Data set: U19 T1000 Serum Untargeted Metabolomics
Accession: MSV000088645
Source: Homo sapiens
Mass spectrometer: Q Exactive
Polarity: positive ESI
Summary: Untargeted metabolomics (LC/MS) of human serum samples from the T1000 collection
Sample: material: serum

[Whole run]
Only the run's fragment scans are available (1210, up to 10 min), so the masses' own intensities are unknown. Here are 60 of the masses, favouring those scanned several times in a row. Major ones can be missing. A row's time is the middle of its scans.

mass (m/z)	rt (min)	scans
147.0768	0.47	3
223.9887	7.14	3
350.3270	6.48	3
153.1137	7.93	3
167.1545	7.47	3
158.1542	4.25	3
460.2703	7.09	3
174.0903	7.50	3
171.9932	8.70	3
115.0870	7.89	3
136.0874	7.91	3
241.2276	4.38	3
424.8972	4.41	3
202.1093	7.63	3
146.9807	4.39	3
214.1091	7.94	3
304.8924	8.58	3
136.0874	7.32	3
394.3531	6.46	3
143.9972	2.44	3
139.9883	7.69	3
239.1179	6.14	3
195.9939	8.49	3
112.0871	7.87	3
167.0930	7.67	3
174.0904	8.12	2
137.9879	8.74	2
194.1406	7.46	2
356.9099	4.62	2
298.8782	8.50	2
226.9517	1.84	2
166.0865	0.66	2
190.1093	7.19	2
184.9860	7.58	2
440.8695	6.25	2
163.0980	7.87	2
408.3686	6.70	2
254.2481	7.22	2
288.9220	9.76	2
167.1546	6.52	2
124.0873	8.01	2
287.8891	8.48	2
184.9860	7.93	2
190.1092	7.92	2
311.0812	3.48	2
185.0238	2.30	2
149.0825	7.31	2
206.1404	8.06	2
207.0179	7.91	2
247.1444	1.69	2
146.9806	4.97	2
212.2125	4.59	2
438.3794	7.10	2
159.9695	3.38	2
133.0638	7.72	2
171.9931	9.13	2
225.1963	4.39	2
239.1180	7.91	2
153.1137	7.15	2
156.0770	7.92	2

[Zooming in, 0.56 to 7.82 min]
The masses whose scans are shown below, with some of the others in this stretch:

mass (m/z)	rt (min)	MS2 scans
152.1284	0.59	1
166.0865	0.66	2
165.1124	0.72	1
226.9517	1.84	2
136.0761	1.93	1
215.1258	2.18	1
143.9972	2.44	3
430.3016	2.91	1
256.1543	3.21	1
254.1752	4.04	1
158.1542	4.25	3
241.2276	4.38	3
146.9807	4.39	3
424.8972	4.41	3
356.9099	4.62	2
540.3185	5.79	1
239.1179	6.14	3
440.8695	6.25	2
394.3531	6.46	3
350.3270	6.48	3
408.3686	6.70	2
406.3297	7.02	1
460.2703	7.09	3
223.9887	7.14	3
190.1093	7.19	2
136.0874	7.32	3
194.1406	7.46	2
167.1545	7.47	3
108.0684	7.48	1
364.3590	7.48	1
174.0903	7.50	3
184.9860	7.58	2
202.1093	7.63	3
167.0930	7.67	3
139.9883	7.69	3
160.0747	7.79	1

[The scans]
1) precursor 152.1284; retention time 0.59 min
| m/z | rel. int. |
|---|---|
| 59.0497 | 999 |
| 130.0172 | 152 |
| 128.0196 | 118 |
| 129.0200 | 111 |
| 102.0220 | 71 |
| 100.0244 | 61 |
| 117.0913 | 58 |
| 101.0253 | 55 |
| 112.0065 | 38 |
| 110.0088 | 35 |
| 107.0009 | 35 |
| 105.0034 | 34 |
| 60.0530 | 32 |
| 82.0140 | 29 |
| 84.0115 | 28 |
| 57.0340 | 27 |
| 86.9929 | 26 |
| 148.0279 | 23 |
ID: Ion C6H18NO3+, likely [M+NH4]+ of C6H14O3; structure open. Estimated probability 0.87.
Assigned peaks: 117.0913 C6H13O2+ | 59.0497 C3H7O+
Ranked candidates for C6H14O3 [M+NH4]+: 2-(2-Ethoxyethoxy)ethanol, CCOCCOCCO 28% | Diglyme, COCCOCCOC 5% | none of these 67%

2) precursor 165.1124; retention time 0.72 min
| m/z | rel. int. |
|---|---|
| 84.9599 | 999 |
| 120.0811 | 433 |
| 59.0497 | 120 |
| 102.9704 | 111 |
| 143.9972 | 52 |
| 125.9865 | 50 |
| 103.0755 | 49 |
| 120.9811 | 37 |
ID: Small ions: 120.0811 C8H10N+, 59.0497 C3H7O+.

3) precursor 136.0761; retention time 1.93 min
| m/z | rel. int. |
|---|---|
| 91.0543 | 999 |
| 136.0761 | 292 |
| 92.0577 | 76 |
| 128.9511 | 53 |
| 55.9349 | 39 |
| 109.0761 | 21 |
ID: Composition C8H10NO+; not identified further. This scan alone may not settle the call. Estimated probability 0.94.
Assigned peaks: 136.0761 precursor | 91.0543 C7H7+

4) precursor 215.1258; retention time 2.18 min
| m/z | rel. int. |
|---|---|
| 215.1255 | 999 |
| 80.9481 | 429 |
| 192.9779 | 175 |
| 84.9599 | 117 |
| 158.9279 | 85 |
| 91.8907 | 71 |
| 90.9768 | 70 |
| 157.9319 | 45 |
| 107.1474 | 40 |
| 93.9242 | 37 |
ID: Composition C9H20NaO4+; not identified further. This ion alone may not settle the call.

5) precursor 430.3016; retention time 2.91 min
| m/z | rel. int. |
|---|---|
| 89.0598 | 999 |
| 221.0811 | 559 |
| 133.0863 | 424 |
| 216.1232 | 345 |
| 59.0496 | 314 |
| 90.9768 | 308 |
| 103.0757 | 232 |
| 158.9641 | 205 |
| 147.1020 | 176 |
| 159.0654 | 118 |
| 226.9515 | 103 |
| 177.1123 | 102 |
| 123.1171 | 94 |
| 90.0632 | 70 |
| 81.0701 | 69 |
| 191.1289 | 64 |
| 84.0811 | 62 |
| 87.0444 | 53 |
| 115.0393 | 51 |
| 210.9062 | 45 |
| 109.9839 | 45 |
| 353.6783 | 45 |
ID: Tentative composition C19H44NO9+. Estimated probability 0.81. Class: Organooxygen compounds.
Assigned peaks: 216.1232 C10H18NO4+ | 191.1289 C9H19O4+ | 177.1123 C8H17O4+ | 159.0654 C7H11O4+ | 147.1020 C7H15O3+ | 133.0863 C6H13O3+ | 123.1171 C9H15+ | 115.0393 C5H7O3+ | 103.0757 C5H11O2+ | 89.0598 C4H9O2+ | 87.0444 C4H7O2+ | 81.0701 C6H9+ | 59.0496 C3H7O+

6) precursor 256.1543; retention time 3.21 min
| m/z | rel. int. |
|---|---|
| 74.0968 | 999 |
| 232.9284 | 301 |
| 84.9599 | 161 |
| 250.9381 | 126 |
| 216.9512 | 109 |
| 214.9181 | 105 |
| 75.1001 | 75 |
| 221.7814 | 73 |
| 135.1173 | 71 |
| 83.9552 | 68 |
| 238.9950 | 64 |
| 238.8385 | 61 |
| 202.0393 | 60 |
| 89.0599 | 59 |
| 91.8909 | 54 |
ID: Tentative composition C13H22NO4+. This spectrum alone may not be enough to confirm it. Estimated probability 0.53.
Assigned peaks: 135.1173 C10H15+ | 89.0599 C4H9O2+

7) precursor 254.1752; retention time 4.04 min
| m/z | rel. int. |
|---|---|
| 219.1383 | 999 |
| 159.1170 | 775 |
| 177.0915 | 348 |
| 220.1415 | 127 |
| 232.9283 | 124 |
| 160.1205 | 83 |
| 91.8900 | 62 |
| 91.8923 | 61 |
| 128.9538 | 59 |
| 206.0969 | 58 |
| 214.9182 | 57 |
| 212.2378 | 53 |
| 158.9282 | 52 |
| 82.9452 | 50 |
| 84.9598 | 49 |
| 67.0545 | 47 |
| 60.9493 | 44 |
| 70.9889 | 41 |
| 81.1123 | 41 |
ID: Ranked ion formulas (unconfirmed): C14H24NO3+, score 0.59. The first would be C14H23NO3 as [M+H]+. Assuming C14H24NO3+: assigned product ions: 219.1383 C14H19O2+, 177.0915 C11H13O2+, 159.1170 C12H15+, 67.0545 C5H7+. Precursor loses H2O + NH3 to 219.1383.

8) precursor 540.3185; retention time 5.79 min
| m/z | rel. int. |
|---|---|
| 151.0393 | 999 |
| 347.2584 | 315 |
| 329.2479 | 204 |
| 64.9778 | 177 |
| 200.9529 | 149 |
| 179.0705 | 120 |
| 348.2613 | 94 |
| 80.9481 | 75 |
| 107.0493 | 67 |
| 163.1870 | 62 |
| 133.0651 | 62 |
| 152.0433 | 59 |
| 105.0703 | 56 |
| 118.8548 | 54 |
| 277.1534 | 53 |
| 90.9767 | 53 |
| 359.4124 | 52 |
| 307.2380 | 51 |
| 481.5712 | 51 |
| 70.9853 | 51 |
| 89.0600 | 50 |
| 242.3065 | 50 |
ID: Small ions: 107.0493 C7H7O+, 105.0703 C8H9+, 89.0600 C4H9O2+.

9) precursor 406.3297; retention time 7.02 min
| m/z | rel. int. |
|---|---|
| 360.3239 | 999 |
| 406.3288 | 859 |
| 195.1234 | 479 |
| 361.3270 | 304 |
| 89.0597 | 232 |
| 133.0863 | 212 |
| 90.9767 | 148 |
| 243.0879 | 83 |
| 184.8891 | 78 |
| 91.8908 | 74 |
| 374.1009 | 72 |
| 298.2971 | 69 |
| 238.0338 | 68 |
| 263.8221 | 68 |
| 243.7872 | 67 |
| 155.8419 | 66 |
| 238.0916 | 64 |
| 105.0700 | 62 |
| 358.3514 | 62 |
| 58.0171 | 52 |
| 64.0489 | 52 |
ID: Ion C23H45NNaO3+, likely [M+Na]+ of C23H45NO3; structure open. This ion alone may not settle the call. Estimated probability 0.89.
Assigned peaks: 406.3288 precursor | 360.3239 C22H43NNaO+ | 105.0700 C8H9+

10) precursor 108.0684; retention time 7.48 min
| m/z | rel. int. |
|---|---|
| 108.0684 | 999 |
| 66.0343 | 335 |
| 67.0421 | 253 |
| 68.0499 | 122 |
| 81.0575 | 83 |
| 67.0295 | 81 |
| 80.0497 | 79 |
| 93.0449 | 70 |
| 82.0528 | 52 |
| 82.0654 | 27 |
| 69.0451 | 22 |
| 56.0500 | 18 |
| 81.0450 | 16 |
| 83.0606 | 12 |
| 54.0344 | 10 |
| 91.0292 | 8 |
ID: Precursor loses HCN to 81.0575. Small ions: 93.0449 C5H5N2+, 80.0497 C5H6N+, 69.0451 C3H5N2+, 68.0499 C4H6N+, 67.0295 C3H3N2+, 66.0343 C4H4N+.

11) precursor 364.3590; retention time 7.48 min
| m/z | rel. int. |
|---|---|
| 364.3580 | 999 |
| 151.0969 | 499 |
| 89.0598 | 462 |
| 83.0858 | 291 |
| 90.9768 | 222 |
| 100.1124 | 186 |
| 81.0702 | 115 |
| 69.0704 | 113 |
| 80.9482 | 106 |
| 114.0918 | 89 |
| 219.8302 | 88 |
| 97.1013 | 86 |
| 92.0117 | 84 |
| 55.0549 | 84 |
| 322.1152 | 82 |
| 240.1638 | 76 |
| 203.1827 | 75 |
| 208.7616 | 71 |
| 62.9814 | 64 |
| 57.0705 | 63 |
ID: Composition C24H46NO+; not identified further. This scan alone may not settle the call.

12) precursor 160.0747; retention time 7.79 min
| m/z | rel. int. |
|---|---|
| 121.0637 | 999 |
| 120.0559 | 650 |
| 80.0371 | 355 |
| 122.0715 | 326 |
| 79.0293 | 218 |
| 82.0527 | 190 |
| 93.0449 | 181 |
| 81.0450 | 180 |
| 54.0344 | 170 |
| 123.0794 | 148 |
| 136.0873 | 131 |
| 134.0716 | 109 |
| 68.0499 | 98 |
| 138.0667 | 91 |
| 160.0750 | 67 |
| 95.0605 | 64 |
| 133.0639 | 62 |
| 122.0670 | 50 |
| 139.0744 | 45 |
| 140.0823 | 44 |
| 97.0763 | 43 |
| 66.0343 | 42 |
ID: Small ions: 120.0559 C6H6N3+, 93.0449 C5H5N2+, 68.0499 C4H6N+, 54.0344 C3H4N+.

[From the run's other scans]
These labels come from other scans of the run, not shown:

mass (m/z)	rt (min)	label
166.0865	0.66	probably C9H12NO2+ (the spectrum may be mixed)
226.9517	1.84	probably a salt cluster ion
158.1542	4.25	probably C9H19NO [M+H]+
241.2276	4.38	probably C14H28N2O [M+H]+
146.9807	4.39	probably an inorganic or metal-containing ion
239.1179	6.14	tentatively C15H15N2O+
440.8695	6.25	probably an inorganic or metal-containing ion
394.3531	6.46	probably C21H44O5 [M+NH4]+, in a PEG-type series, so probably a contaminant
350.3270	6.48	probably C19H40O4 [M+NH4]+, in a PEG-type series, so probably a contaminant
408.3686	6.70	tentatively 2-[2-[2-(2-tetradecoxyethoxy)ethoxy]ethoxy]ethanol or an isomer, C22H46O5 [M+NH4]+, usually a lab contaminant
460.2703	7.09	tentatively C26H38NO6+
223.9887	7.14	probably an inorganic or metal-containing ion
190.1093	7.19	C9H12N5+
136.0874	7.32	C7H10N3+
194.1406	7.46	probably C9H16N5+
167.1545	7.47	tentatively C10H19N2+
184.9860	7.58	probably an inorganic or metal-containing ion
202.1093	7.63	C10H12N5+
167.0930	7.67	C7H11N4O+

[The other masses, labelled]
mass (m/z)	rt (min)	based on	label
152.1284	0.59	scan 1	probably C6H14O3 [M+NH4]+
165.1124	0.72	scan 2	unknown
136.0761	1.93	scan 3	probably C8H10NO+
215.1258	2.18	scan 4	probably C9H20NaO4+
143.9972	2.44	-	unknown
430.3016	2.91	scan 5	tentatively C19H44NO9+
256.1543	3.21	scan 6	tentatively C13H22NO4+
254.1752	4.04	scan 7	unknown
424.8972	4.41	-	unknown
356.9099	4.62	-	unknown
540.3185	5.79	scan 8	unknown
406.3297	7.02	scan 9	probably C23H45NO3 [M+Na]+
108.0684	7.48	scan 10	unknown
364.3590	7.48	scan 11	probably C24H46NO+
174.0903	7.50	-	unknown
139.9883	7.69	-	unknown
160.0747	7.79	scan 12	unknown